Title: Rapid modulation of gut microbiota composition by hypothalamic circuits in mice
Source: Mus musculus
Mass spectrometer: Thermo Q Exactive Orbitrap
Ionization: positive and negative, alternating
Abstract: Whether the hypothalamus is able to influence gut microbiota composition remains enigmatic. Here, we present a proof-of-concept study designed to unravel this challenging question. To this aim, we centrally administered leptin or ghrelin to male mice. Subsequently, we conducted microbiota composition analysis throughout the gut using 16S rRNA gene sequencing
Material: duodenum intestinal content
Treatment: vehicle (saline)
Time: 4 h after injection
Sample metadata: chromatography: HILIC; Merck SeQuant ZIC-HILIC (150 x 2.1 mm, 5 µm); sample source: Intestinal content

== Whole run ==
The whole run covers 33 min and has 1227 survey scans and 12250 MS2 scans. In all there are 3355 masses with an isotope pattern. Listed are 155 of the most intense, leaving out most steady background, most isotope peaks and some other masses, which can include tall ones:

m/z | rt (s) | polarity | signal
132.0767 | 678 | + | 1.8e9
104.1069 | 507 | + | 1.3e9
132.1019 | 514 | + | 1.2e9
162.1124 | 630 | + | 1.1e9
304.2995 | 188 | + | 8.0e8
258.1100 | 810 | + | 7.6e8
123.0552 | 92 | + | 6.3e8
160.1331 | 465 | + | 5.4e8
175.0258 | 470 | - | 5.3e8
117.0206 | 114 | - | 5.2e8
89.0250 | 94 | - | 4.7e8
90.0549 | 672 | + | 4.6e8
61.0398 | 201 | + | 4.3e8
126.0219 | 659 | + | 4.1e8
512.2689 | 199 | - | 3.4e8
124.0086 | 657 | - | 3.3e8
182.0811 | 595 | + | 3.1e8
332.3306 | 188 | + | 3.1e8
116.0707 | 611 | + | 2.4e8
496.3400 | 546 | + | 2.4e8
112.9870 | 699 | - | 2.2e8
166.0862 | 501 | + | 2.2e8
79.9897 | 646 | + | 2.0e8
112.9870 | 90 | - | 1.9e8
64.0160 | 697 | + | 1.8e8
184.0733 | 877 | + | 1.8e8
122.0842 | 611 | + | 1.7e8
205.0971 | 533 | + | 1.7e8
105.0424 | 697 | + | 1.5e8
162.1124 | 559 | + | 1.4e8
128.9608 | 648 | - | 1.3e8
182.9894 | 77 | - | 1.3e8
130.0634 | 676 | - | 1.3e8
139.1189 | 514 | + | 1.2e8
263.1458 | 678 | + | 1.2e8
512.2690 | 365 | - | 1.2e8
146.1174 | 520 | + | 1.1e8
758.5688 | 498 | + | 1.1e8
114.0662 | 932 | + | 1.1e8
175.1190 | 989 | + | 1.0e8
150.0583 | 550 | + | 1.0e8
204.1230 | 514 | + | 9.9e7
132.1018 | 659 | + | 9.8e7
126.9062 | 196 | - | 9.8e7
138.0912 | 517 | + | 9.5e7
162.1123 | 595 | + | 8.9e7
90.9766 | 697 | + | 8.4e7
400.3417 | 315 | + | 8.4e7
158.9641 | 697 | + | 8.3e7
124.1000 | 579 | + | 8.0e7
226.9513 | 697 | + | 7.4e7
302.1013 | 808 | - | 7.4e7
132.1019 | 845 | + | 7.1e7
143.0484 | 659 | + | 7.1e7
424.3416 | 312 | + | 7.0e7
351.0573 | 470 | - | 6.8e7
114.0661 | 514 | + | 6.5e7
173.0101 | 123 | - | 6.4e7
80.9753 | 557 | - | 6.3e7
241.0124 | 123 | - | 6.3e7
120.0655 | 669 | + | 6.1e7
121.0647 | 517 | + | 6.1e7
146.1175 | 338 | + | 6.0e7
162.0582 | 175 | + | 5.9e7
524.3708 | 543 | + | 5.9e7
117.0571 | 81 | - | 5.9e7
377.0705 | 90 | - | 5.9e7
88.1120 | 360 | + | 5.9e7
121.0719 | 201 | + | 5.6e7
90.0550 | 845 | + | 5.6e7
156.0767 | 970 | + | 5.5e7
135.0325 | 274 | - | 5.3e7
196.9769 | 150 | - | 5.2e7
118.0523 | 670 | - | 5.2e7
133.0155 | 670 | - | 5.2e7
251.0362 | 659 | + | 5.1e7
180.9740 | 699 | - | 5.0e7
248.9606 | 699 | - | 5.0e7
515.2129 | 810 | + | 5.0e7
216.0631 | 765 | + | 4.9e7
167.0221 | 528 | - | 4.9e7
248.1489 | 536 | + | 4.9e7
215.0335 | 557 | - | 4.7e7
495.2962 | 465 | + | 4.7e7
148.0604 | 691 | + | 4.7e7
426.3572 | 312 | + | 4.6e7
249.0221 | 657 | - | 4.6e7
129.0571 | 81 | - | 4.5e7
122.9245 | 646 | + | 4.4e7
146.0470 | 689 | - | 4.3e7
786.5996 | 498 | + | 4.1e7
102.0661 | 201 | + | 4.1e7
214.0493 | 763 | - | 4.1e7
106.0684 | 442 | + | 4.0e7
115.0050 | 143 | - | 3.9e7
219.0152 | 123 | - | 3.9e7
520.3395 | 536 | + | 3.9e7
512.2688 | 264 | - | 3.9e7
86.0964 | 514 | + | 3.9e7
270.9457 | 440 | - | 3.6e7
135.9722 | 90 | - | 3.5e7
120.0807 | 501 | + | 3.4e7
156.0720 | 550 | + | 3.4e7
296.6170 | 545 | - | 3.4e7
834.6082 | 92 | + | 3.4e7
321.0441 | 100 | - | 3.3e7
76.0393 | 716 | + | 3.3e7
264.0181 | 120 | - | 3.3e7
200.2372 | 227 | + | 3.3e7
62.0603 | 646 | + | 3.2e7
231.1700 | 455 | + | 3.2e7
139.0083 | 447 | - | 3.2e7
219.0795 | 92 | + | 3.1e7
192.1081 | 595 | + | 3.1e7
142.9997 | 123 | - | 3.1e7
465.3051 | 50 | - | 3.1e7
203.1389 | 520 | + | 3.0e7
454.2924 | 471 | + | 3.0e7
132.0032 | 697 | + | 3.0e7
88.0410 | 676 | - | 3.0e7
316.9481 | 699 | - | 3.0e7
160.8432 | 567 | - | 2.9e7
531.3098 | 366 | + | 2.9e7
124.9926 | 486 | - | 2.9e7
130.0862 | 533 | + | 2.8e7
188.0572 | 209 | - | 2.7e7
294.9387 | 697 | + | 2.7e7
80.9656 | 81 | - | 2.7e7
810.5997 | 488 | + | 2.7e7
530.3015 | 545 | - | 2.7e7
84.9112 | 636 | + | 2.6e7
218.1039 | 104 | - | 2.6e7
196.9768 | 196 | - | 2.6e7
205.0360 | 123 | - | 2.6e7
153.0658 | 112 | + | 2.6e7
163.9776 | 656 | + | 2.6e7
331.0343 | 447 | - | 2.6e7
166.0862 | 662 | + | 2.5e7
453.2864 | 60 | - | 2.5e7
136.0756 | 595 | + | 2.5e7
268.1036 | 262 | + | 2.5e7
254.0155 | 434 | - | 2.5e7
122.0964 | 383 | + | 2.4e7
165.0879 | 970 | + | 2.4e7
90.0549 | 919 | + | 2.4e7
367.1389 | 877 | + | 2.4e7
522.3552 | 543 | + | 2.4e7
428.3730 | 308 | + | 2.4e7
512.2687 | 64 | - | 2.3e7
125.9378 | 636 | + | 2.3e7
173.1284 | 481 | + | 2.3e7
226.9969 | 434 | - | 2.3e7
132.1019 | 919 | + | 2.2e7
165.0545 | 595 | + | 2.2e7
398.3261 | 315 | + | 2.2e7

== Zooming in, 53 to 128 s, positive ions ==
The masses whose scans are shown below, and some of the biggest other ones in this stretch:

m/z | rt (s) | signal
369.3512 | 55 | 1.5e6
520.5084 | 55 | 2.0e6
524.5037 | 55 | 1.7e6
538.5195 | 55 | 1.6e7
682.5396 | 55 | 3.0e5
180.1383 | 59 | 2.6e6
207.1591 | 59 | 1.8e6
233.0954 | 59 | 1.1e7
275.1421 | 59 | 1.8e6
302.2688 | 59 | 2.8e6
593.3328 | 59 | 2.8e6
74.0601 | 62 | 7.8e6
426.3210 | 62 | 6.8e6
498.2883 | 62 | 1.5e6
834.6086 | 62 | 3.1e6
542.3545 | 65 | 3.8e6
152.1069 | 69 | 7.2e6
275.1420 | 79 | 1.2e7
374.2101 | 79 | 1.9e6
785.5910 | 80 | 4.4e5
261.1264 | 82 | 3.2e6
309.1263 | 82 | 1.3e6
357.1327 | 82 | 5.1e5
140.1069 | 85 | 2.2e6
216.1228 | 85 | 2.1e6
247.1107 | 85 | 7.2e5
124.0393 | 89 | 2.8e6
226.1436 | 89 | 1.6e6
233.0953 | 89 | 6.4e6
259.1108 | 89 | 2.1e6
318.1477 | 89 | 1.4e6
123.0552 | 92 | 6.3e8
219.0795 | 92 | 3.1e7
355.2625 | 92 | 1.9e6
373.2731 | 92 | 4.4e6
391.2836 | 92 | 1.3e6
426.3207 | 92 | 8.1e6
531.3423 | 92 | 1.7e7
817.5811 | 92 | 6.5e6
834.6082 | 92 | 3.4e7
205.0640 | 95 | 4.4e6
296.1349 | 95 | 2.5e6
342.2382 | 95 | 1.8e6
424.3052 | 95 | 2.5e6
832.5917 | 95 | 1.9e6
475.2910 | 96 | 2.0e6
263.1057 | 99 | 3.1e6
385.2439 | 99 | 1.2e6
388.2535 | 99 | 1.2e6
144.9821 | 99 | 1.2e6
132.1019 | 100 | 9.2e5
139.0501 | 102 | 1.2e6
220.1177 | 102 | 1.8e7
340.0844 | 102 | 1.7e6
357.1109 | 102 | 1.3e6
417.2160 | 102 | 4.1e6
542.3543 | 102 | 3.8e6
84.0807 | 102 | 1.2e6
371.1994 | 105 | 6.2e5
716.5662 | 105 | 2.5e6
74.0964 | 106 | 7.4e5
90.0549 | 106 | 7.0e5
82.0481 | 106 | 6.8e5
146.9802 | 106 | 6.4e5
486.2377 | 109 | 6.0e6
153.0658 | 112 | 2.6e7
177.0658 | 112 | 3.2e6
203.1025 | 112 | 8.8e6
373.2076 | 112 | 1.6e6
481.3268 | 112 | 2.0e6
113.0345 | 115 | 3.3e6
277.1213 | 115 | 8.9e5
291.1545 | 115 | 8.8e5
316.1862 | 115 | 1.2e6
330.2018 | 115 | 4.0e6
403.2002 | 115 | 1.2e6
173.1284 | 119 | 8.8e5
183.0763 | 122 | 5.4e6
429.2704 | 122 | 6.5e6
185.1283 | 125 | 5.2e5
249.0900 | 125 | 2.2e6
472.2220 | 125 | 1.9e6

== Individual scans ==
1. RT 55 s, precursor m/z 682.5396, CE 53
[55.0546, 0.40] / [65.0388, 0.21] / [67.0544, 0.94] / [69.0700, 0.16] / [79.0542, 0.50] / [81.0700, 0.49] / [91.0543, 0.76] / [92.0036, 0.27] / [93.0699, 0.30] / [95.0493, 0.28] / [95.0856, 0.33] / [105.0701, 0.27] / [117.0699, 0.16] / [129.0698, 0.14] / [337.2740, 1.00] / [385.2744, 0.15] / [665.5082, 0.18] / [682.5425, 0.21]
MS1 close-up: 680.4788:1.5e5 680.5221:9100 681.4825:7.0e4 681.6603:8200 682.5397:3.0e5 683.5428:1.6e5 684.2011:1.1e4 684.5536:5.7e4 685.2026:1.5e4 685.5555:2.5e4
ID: Likely formula C43H68O5 ([M+NH4]+, ion C43H72NO5+). Estimated probability 0.93.
Peak assignments:
55.0546: C4H7+
65.0388: C5H5+
67.0544: C5H7+
69.0700: C5H9+
79.0542: C6H7+
81.0700: C6H9+
91.0543: C7H7+
93.0699: C7H9+
95.0493: C6H7O+
95.0856: C7H11+
105.0701: C8H9+
117.0699: C9H9+
129.0698: C10H9+
337.2740: C21H37O3+
385.2744: C25H37O3+
682.5425: C43H72NO5+ precursor

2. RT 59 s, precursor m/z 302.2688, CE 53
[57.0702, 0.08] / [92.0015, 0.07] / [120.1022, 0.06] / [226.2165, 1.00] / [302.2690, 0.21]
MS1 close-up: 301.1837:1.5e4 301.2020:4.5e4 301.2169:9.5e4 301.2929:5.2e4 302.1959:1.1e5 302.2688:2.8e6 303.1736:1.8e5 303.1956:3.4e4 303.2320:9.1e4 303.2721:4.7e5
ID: Best ion formula, uncertain: C17H36NO3+. Estimated probability 0.88.
Peak assignments:
57.0702: C4H9+
120.1022: C5H14NO2+
226.2165: C14H28NO+ (C3H8O2 lost)
302.2690: C17H36NO3+ precursor

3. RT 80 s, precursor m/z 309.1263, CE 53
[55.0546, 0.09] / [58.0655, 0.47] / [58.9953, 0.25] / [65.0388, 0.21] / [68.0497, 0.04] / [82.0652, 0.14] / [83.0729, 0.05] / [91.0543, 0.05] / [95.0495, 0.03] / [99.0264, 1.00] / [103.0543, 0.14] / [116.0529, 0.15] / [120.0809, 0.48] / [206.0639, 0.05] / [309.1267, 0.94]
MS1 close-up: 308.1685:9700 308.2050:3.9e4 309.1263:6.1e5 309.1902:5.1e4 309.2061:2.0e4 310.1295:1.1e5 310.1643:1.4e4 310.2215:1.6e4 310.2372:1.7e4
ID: Likely formula C15H20N2O3S ([M+H]+, ion C15H21N2O3S+). Estimated probability 0.84. Class: Carboxylic acids and derivatives.
Peak assignments:
55.0546: C4H7+
58.0655: C3H8N+
58.9953: C2H3S+
65.0388: C5H5+
68.0497: C4H6N+
82.0652: C5H8N+
91.0543: C7H7+
99.0264: C5H7S+
103.0543: C8H7+
116.0529: C5H10NS+
120.0809: C8H10N+
206.0639: C11H12NOS+
309.1267: C15H21N2O3S+ precursor
Chance of each structure for C15H20N2O3S [M+H]+:
CC1(C)NC(C(=O)NC(Cc2ccccc2)C(=O)O)CS1 (in silico), p=20%
other, p=80%

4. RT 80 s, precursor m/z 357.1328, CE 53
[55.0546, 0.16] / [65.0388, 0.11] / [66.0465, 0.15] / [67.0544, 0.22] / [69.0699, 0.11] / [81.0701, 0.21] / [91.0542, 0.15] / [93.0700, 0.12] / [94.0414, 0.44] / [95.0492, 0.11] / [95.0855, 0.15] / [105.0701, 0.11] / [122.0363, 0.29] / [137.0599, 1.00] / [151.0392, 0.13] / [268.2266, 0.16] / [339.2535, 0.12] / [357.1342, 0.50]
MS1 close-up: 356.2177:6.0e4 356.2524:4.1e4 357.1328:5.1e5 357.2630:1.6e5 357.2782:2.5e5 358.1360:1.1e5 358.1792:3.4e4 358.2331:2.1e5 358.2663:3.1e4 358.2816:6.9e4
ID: Best ion formula, uncertain: C20H21O6+. Estimated probability 0.55.
Peak assignments:
55.0546: C4H7+
65.0388: C5H5+
67.0544: C5H7+
69.0699: C5H9+
81.0701: C6H9+
91.0542: C7H7+
93.0700: C7H9+
94.0414: C6H6O+•
95.0492: C6H7O+
95.0855: C7H11+
105.0701: C8H9+
122.0363: C7H6O2+•
137.0599: C8H9O2+
151.0392: C8H7O3+
357.1342: C20H21O6+ precursor

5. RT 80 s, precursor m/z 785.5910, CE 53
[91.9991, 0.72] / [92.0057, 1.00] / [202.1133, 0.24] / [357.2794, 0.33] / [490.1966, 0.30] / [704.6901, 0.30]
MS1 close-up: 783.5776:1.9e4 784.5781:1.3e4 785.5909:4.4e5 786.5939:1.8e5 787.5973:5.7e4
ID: Best ion formula, uncertain: C48H81O8+. This scan alone may not settle the call. Much of the strong signal is not assigned to this ion.

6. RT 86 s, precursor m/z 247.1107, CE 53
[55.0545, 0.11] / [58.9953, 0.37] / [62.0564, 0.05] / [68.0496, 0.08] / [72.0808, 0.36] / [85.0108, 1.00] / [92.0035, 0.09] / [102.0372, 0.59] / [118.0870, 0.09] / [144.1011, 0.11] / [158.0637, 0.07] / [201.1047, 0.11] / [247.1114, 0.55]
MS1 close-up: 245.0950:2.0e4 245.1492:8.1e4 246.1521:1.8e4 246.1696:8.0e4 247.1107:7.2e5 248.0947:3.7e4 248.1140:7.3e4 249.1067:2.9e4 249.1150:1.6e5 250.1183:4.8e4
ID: Likely formula C10H18N2O3S ([M+H]+, ion C10H19N2O3S+). Estimated probability 0.84. Class: Carboxylic acids and derivatives.
Peak assignments:
55.0545: C4H7+
58.9953: C2H3S+
68.0496: C4H6N+
72.0808: C4H10N+
85.0108: C4H5S+
102.0372: C4H8NS+
118.0870: C5H12NO2+
144.1011: C7H14NO2+
158.0637: C7H12NOS+ (C3H7NO2 lost)
247.1114: C10H19N2O3S+ precursor
Chance of each structure for C10H18N2O3S [M+H]+:
CC1NC(C(=O)NC(C(=O)O)C(C)C)CS1 (in silico), p=8%
C=CSCC(N)C(=O)NC(C(=O)O)C(C)C (in silico), p=5%
CC(C)C(NC(=O)C1CC(S)CN1)C(=O)O, p=5%
other, p=82%

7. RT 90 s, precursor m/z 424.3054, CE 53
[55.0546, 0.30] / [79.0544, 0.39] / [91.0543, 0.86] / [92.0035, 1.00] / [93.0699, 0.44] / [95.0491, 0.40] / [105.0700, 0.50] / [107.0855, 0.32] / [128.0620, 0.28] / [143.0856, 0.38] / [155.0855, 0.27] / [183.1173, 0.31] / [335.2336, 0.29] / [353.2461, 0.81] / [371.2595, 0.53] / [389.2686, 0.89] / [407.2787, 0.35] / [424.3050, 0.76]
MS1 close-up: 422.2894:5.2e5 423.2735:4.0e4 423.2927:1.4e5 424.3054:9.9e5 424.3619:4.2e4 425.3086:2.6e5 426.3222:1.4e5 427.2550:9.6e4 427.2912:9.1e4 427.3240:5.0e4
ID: Likely formula C24H38O5 ([M+NH4]+, ion C24H42NO5+). Estimated probability 0.89. Class: Steroids and steroid derivatives.
Peak assignments:
55.0546: C4H7+
79.0544: C6H7+
91.0543: C7H7+
93.0699: C7H9+
95.0491: C6H7O+
105.0700: C8H9+
107.0855: C8H11+
128.0620: C10H8+•
143.0856: C11H11+
155.0855: C12H11+
183.1173: C14H15+
371.2595: C24H35O3+ (2 H2O + NH3 lost)
389.2686: C24H37O4+ (H2O + NH3 lost)
407.2787: C24H39O5+ (NH3 lost)
424.3050: C24H42NO5+ precursor
Chance of each structure for C24H38O5 [M+NH4]+:
7-Ketodeoxycholic acid, CC(CCC(=O)O)C1CCC2C3C(=O)CC4CC(O)CCC4(C)C3CC(O)C12C, p=26%
3alpha,12beta-Dihydroxy-11-oxo-5beta-cholan-24-oic Acid, CC(CCC(=O)O)C1CCC2C3CCC4CC(O)CCC4(C)C3C(=O)C(O)C12C, p=3%
other, p=71%

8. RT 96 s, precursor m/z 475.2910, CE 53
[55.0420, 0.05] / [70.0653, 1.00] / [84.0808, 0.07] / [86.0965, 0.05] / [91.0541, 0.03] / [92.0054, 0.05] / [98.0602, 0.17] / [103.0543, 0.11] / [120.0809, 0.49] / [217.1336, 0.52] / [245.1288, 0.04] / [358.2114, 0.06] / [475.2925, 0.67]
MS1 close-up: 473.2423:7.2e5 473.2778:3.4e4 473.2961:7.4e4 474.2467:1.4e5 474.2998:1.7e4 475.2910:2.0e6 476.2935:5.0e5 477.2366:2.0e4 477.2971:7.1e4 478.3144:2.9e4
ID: Likely formula C25H38N4O5 ([M+H]+, ion C25H39N4O5+). Estimated probability 0.83. Class: Polypeptides.
Peak assignments:
70.0653: C4H8N+
84.0808: C5H10N+
86.0965: C5H12N+
98.0602: C5H8NO+
103.0543: C8H7+
120.0809: C8H10N+
217.1336: C13H17N2O+
475.2925: C25H39N4O5+ precursor
Chance of each structure for C25H38N4O5 [M+H]+:
CCC(C)C(NC(=O)C1CCCN1C(=O)C(N)Cc1ccccc1)C(=O)NC(C(=O)O)C(C)C, p=28%
other, p=72%

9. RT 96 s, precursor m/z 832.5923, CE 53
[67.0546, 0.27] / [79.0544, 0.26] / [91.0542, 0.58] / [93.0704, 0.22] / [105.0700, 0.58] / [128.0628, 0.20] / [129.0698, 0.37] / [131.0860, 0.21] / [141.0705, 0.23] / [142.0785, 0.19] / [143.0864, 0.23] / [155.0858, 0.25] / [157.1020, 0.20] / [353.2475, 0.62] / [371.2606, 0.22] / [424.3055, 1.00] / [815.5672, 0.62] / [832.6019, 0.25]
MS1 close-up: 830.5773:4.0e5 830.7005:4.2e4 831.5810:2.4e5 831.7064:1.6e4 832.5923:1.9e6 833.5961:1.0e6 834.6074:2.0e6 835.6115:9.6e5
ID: Precursor loses NH3 to 815.5672. By mass alone: 155.0858 C12H11+, 131.0860 C10H11+, 129.0698 C10H9+, 105.0700 C8H9+, 93.0704 C7H9+, 91.0542 C7H7+, 79.0544 C6H7+, 67.0546 C5H7+.

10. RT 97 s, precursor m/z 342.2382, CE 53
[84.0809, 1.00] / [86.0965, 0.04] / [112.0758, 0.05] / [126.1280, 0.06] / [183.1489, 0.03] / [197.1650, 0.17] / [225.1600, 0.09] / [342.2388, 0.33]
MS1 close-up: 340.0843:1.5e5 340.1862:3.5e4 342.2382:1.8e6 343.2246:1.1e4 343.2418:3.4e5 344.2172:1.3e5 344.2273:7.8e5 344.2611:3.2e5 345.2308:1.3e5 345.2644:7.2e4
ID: Candidate ion formulas, none certain: C17H32N3O4+ 0.73. The first would be C17H31N3O4 as [M+H]+. Under C17H32N3O4+: assigned ions: 225.1600 C12H21N2O2+, 197.1650 C11H21N2O+, 126.1280 C8H16N+, 112.0758 C6H10NO+, 84.0809 C5H10N+.

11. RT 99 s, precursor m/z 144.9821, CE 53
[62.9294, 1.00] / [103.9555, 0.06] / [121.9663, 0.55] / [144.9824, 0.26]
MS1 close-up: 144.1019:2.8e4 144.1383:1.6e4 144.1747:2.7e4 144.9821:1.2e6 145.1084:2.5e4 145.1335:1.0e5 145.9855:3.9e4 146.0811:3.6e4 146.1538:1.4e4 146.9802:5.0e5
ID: Likely inorganic or metal-containing ion. Estimated probability 0.80.

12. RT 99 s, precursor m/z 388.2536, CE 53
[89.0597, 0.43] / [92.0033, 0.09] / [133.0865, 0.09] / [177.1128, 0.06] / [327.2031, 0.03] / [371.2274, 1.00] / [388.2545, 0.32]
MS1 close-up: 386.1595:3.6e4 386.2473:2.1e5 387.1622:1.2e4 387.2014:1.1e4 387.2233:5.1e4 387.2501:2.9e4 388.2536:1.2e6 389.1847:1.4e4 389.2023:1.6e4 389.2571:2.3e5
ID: Tentatively Octaethylene glycol, OCCOCCOCCOCCOCCOCCOCCOCCO (C16H34O9, [M+NH4]+). Estimated probability 0.54. Class: Organooxygen compounds.
Peak assignments:
89.0597: C4H9O2+
133.0865: C6H13O3+
177.1128: C8H17O4+
371.2274: C16H35O9+ (NH3 lost)
388.2545: C16H38NO9+ precursor
Chance of each structure for C16H34O9 [M+NH4]+:
Octaethylene glycol, OCCOCCOCCOCCOCCOCCOCCOCCO, p=54%
other, p=46%

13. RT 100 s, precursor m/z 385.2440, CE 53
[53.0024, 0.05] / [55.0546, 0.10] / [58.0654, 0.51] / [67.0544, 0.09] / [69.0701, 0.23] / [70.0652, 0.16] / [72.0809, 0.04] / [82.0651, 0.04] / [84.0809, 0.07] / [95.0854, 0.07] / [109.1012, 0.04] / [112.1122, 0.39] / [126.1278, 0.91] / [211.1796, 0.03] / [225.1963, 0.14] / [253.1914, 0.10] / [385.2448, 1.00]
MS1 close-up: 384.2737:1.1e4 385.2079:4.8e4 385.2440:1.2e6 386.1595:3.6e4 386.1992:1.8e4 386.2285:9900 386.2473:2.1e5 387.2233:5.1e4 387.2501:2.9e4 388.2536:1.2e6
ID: Candidate ion formulas, none certain: C18H33N4O5+ 0.69. The first would be C18H32N4O5 as [M+H]+. Under C18H33N4O5+: fragment formulas: 253.1914 C14H25N2O2+, 225.1963 C13H25N2O+, 126.1278 C8H16N+, 112.1122 C7H14N+, 109.1012 C8H13+, 95.0854 C7H11+, 84.0809 C5H10N+, 82.0651 C5H8N+, 72.0809 C4H10N+, 70.0652 C4H8N+, 69.0701 C5H9+, 67.0544 C5H7+, 58.0654 C3H8N+, 55.0546 C4H7+, 53.0024 C3HO+.

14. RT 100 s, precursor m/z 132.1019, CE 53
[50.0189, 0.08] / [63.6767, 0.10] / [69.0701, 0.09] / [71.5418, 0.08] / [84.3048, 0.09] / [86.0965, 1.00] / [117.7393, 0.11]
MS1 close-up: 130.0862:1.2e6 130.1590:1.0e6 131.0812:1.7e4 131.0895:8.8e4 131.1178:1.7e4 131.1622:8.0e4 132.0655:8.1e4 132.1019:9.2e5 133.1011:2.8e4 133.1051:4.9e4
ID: Likely formula C6H13NO2 ([M+H]+, ion C6H14NO2+). Estimated probability 0.83. Class: Carboxylic acids and derivatives.
Peak assignments:
69.0701: C5H9+ (CH5NO2 lost)
86.0965: C5H12N+ (CH2O2 lost)

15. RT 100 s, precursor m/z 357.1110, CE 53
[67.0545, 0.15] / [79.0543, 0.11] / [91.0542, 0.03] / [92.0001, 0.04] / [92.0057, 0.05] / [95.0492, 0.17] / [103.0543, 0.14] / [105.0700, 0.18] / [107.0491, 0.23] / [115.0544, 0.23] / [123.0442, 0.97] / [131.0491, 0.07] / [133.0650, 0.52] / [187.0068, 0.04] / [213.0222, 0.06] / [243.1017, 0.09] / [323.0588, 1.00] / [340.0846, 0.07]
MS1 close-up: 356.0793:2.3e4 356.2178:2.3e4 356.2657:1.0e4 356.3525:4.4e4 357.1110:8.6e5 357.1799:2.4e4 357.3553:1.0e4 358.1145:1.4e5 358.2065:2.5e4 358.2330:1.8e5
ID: Composition C15H21N2O6S+; not identified further. Another ion of the same compound would help confirm this. Estimated probability 0.93.
Peak assignments:
67.0545: C5H7+
79.0543: C6H7+
95.0492: C6H7O+
103.0543: C8H7+
105.0700: C8H9+
107.0491: C7H7O+
115.0544: C9H7+
123.0442: C7H7O2+
131.0491: C9H7O+
133.0650: C9H9O+
213.0222: C9H9O4S+
340.0846: C15H18NO6S+ (NH3 lost)

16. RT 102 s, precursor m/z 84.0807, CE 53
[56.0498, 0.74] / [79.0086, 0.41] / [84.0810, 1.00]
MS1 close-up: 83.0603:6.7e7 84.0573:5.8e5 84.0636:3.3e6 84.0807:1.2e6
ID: Composition C5H10N+; not identified further. This scan alone may not settle the call. Estimated probability 0.98. The spectrum may be mixed.
Peak assignments:
56.0498: C3H6N+ (C2H4 lost)
84.0810: C5H10N+ precursor
Chance of each structure for C5H9N [M+H]+:
Pentanenitrile, CCCCC#N, p=9%
2-Methylbutyronitrile, CCC(C)C#N, p=3%
other, p=88%

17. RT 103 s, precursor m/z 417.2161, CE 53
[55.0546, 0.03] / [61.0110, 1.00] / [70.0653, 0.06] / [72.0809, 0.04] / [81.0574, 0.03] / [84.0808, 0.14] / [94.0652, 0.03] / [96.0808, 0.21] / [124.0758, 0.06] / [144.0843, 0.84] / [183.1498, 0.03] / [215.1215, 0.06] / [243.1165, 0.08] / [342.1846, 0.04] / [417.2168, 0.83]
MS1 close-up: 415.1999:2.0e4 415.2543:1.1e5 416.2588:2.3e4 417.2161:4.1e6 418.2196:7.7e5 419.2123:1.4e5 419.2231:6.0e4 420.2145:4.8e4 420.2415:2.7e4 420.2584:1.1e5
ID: By mass alone: 124.0758 C7H10NO+, 96.0808 C6H10N+, 84.0808 C5H10N+, 70.0653 C4H8N+. Candidate ion formulas, none certain: C18H33N4O5S+ 0.31.

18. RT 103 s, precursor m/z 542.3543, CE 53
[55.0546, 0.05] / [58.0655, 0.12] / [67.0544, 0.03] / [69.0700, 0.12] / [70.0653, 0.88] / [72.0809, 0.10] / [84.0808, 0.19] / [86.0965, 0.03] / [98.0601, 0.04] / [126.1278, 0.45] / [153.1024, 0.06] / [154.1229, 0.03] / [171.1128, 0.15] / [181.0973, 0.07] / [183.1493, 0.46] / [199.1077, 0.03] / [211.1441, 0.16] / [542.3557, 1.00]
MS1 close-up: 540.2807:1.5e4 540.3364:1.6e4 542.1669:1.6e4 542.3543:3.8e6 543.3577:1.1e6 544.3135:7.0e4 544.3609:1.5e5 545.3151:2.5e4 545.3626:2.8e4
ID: Best ion formula, uncertain: C26H48N5O7+. Estimated probability 0.75.
Peak assignments:
55.0546: C4H7+
58.0655: C3H8N+
69.0700: C5H9+
70.0653: C4H8N+
72.0809: C4H10N+
84.0808: C5H10N+
98.0601: C5H8NO+
126.1278: C8H16N+
153.1024: C8H13N2O+
171.1128: C8H15N2O2+
181.0973: C9H13N2O2+
183.1493: C10H19N2O+
211.1441: C11H19N2O2+
542.3557: C26H48N5O7+ precursor

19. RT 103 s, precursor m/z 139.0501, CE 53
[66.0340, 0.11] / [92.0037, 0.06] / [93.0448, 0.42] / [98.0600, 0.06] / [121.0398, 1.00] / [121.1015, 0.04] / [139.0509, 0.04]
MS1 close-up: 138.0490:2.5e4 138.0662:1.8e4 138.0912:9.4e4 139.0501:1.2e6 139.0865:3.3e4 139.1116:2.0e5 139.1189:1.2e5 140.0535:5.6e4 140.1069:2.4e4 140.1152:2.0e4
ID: Likely Urocanic acid, O=C(O)C=Cc1cnc[nH]1 or a close isomer (C6H6N2O2, [M+H]+). Estimated probability 0.72. Class: Azoles.
Peak assignments:
66.0340: C4H4N+ (C2H3NO2 lost)
93.0448: C5H5N2+ (CH2O2 lost)
121.0398: C6H5N2O+ (H2O lost)
139.0509: C6H7N2O2+ precursor
Chance of each structure for C6H6N2O2 [M+H]+:
Urocanic acid, O=C(O)C=Cc1cnc[nH]1, p=39%
other, p=61%

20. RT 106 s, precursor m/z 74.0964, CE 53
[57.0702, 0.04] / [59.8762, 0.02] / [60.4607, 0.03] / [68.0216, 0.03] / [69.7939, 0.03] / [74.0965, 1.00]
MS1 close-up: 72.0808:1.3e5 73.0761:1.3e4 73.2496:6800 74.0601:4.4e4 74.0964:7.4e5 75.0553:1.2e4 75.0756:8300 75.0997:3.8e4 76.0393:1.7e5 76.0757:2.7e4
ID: Composition C4H12N+; not identified further. This scan alone may not settle the call.

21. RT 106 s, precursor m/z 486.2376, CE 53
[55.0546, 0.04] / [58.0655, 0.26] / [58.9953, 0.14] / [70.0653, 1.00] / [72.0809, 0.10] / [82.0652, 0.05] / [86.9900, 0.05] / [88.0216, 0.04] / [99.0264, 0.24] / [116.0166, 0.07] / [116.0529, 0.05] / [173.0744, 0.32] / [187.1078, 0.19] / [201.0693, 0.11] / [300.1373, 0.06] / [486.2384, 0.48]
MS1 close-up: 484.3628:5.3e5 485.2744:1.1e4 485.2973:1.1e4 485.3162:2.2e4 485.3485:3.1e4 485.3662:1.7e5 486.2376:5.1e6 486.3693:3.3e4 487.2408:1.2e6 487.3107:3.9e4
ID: By mass alone: 82.0652 C5H8N+, 72.0809 C4H10N+, 70.0653 C4H8N+, 58.0655 C3H8N+.

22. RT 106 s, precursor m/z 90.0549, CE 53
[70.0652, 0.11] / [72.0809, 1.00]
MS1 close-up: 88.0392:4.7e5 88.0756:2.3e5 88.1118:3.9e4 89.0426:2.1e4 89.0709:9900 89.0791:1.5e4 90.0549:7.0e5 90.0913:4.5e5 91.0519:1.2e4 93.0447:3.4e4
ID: Best ion formula, uncertain: C3H8NO2+. Possibly formed in the source. Much of the strong signal is not assigned to this ion.

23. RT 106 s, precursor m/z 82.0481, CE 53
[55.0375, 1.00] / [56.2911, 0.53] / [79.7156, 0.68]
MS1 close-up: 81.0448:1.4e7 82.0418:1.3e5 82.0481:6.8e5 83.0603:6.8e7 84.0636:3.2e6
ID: Composition C4H5N2+; not identified further. The selected precursor is its M+1 isotope peak.

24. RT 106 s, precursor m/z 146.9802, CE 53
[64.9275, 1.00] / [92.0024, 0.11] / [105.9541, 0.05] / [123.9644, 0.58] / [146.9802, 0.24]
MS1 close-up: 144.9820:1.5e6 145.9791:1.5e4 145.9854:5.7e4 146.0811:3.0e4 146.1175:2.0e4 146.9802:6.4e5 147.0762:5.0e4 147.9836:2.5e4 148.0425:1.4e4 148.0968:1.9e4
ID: Likely inorganic or metal-containing ion. Estimated probability 0.80.

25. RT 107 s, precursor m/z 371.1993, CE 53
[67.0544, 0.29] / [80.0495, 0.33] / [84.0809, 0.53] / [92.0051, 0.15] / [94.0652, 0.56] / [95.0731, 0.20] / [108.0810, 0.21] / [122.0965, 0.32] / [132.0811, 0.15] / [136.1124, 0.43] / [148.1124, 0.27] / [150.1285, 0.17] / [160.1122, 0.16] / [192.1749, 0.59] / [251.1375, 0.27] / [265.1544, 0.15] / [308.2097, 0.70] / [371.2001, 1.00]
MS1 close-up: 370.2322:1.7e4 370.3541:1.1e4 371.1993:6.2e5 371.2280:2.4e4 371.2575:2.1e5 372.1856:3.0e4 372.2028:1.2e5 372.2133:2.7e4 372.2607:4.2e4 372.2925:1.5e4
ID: By mass alone: 160.1122 C11H14N+, 148.1124 C10H14N+, 136.1124 C9H14N+, 132.0811 C9H10N+, 122.0965 C8H12N+, 108.0810 C7H10N+, 94.0652 C6H8N+, 84.0809 C5H10N+, 80.0495 C5H6N+, 67.0544 C5H7+. Candidate ion formulas, none certain: C18H31N2O4S+ 0.49.

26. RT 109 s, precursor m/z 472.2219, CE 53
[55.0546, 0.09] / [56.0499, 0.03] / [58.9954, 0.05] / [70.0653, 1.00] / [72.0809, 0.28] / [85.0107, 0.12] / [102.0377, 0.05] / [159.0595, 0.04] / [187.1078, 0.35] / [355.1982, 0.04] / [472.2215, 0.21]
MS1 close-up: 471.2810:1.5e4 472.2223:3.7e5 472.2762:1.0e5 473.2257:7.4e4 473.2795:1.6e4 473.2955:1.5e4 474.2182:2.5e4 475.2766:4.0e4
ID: By mass alone: 72.0809 C4H10N+, 70.0653 C4H8N+, 55.0546 C4H7+.

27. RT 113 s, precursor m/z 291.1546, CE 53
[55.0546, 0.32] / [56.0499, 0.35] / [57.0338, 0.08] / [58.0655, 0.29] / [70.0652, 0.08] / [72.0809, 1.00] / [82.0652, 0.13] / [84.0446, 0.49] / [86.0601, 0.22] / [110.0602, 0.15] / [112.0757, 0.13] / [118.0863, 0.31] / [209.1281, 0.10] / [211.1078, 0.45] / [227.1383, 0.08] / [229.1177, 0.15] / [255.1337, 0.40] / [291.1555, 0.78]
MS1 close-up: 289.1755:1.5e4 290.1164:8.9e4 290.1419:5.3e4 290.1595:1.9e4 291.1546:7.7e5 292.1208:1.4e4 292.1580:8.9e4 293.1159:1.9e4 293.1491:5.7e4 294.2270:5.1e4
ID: Best ion formula, uncertain: C12H23N2O6+. Estimated probability 0.54.
Peak assignments:
55.0546: C4H7+
56.0499: C3H6N+
57.0338: C3H5O+
58.0655: C3H8N+
70.0652: C4H8N+
72.0809: C4H10N+
82.0652: C5H8N+
84.0446: C4H6NO+
86.0601: C4H8NO+
110.0602: C6H8NO+
112.0757: C6H10NO+
118.0863: C5H12NO2+
209.1281: C11H17N2O2+
211.1078: C10H15N2O3+
227.1383: C11H19N2O3+ (CH2O2 + H2O lost)
229.1177: C10H17N2O4+ (C2H6O2 lost)
255.1337: C12H19N2O4+ (2 H2O lost)
291.1555: C12H23N2O6+ precursor

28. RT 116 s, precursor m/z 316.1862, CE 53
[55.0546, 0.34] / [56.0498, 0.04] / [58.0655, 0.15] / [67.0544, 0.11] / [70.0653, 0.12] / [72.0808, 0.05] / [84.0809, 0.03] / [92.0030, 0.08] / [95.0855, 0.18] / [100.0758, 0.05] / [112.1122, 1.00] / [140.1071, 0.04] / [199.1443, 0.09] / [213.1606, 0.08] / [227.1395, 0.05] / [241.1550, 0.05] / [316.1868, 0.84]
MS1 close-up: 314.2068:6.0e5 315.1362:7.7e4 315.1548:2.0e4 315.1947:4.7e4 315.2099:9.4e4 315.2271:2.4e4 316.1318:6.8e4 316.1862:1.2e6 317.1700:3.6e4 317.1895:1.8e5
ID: By mass alone: 112.1122 C7H14N+, 95.0855 C7H11+, 70.0653 C4H8N+, 67.0544 C5H7+, 58.0655 C3H8N+, 55.0546 C4H7+. Candidate ion formulas, none certain: C14H26N3O5+ 0.50.

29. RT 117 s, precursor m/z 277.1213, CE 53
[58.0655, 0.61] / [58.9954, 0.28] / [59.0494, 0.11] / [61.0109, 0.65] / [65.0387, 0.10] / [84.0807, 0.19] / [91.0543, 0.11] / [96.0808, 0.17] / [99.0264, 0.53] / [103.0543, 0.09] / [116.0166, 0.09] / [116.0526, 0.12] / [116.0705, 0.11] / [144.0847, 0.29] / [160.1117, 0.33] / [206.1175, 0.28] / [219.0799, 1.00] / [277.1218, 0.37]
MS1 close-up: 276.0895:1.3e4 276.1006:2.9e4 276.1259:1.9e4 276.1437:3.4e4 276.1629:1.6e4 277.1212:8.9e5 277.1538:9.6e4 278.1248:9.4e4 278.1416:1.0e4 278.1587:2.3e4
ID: Candidate ion formulas, none certain: C11H21N2O4S+ 0.70. The first would be C11H20N2O4S as [M+H]+. Under C11H21N2O4S+: fragment formulas: 219.0799 C8H15N2O3S+, 144.0847 C7H14NS+, 116.0705 C5H10NO2+, 116.0526 C5H10NS+, 116.0166 C4H6NOS+, 103.0543 C8H7+, 99.0264 C5H7S+, 96.0808 C6H10N+, 91.0543 C7H7+, 84.0807 C5H10N+, 65.0387 C5H5+, 61.0109 C2H5S+, 59.0494 C3H7O+, 58.9954 C2H3S+, 58.0655 C3H8N+.

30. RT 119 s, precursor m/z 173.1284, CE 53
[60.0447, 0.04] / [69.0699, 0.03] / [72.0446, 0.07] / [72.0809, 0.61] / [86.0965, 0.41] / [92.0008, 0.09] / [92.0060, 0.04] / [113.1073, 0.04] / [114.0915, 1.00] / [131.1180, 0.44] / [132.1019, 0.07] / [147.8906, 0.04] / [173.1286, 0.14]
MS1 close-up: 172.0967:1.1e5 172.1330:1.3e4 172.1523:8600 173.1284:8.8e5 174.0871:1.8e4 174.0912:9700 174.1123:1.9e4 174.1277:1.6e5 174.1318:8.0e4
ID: N-(4-acetamidobutyl)acetamide, C8H16N2O2, [M+H]+, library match (level 2). SMILES CC(=O)NCCCCNC(C)=O. (Organic acids and derivatives / Carboxylic acids and derivatives).
Peak assignments:
60.0447: C2H6NO+
72.0446: C3H6NO+
72.0809: C4H10N+
86.0965: C5H12N+ (C3H5NO2 lost)
113.1073: C6H13N2+ (C2H4O2 lost)
114.0915: C6H12NO+ (piece *CCCCNC(C)=O)
131.1180: C6H15N2O+ (C2H2O lost)
132.1019: C6H14NO2+ (C2H3N lost)
173.1286: C8H17N2O2+ precursor

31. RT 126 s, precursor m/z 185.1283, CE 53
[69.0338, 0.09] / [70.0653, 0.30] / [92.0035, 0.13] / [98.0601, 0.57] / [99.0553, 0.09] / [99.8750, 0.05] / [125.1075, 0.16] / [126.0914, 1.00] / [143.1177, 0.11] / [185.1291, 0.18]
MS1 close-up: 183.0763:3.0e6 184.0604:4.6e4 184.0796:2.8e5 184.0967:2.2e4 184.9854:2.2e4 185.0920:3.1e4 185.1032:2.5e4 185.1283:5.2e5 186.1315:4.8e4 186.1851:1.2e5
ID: Composition C9H17N2O2+; not identified further. Estimated probability 1.00. Class: Pyrrolidines.
Peak assignments:
69.0338: C4H5O+
70.0653: C4H8N+
98.0601: C5H8NO+ (C4H9NO lost)
99.0553: C4H7N2O+ (C5H10O lost)
125.1075: C7H13N2+ (C2H4O2 lost)
126.0914: C7H12NO+ (C2H5NO lost)
143.1177: C7H15N2O+ (C2H2O lost)
185.1291: C9H17N2O2+ precursor

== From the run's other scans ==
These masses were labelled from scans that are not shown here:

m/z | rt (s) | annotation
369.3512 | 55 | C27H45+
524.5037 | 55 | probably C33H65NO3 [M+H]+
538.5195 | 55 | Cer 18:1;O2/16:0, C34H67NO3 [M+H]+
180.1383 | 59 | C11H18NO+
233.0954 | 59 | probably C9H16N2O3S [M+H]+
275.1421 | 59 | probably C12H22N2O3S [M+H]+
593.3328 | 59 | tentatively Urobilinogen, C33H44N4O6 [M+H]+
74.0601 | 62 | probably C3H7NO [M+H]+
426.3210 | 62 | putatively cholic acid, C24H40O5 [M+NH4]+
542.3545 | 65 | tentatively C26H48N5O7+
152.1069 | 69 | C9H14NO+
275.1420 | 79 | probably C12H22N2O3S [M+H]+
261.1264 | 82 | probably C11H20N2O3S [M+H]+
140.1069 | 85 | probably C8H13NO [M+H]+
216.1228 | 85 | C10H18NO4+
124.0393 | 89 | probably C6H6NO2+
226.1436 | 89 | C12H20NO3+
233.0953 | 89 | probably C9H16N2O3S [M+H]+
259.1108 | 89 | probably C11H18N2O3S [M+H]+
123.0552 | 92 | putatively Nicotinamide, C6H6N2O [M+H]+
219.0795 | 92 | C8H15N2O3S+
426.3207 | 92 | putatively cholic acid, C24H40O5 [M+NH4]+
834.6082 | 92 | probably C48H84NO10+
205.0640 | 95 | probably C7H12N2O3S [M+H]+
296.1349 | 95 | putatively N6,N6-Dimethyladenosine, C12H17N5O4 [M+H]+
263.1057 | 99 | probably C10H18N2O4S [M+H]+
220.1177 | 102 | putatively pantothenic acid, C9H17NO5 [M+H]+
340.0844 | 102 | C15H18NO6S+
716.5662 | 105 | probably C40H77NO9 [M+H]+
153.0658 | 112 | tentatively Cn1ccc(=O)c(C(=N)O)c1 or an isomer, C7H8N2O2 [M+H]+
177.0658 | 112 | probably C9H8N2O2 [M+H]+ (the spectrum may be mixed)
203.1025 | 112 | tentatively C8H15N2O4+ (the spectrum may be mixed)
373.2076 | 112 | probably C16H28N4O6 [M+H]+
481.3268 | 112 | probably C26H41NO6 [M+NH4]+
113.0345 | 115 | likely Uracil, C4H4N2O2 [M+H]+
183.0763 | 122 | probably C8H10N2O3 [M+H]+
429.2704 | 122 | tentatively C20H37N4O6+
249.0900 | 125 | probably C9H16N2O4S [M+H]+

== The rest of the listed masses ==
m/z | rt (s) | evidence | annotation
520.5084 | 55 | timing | probably [M+H-H2O]+ of the molecule that gives 538.5195 (Cer 18:1;O2/16:0)
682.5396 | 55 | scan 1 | probably C43H68O5 [M+NH4]+
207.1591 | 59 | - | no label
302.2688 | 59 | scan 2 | tentatively C17H36NO3+
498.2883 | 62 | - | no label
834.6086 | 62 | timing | probably [2M+NH4]+ of the molecule that gives 426.3210 (putatively cholic acid)
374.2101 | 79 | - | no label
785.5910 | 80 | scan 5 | tentatively C48H81O8+ (the spectrum may be mixed)
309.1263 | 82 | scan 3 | probably C15H20N2O3S [M+H]+
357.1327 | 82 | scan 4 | tentatively C20H21O6+
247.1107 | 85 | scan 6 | probably C10H18N2O3S [M+H]+
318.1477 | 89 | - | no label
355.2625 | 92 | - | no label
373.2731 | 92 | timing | probably [M+H-2H2O]+ of the molecule that gives 426.3207 (putatively cholic acid)
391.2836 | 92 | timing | probably [M+H-H2O]+ of the molecule that gives 426.3207 (putatively cholic acid)
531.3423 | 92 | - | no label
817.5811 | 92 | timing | probably [2M+H]+ of the molecule that gives 426.3207 (putatively cholic acid)
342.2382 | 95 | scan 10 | no label
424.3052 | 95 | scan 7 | probably C24H38O5 [M+NH4]+
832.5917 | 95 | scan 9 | no label
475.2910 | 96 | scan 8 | probably C25H38N4O5 [M+H]+
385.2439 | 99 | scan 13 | no label
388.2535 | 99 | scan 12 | tentatively Octaethylene glycol, C16H34O9 [M+NH4]+, usually a lab contaminant
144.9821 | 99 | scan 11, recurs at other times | probably an inorganic or metal-containing ion (perhaps background, or a peak's tail)
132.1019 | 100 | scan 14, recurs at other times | probably C6H13NO2 [M+H]+ (perhaps background, or a peak's tail)
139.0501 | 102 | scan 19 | likely Urocanic acid or an isomer, C6H6N2O2 [M+H]+
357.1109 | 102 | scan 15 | probably C15H21N2O6S+
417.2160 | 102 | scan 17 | no label
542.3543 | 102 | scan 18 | tentatively C26H48N5O7+
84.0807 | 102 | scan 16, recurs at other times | probably C5H10N+ (the spectrum may be mixed) (perhaps background, or a peak's tail)
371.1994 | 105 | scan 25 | no label
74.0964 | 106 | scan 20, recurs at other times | probably C4H12N+ (perhaps background, or a peak's tail)
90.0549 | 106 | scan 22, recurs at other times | tentatively C3H8NO2+ (the spectrum may be mixed) (perhaps background, or a peak's tail)
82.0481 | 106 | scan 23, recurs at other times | perhaps an isotope peak of C4H5N2+ (perhaps background, or a peak's tail)
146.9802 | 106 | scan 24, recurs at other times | probably an inorganic or metal-containing ion (perhaps background, or a peak's tail)
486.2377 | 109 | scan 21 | no label
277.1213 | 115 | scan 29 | no label
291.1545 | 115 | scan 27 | tentatively C12H23N2O6+
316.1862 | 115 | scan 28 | no label
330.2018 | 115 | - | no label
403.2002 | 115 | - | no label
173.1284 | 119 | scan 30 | putatively N-(4-acetamidobutyl)acetamide, C8H16N2O2 [M+H]+
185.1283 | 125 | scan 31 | C9H17N2O2+
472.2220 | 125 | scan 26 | no label

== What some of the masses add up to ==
- At 55 s, 2 masses probably come from one molecule, Cer 18:1;O2/16:0 (C34H67NO3): 538.5195 [M+H]+ and 520.5084 [M+H-H2O]+.
- At 62 s, 2 masses probably come from one molecule, putatively cholic acid (C24H40O5): 426.3210 [M+NH4]+ and 834.6086 [2M+NH4]+.
- At 92 s, 4 masses probably come from one molecule, putatively cholic acid (C24H40O5): 426.3207 [M+NH4]+, 391.2836 [M+H-H2O]+, 373.2731 [M+H-2H2O]+ and 817.5811 [2M+H]+.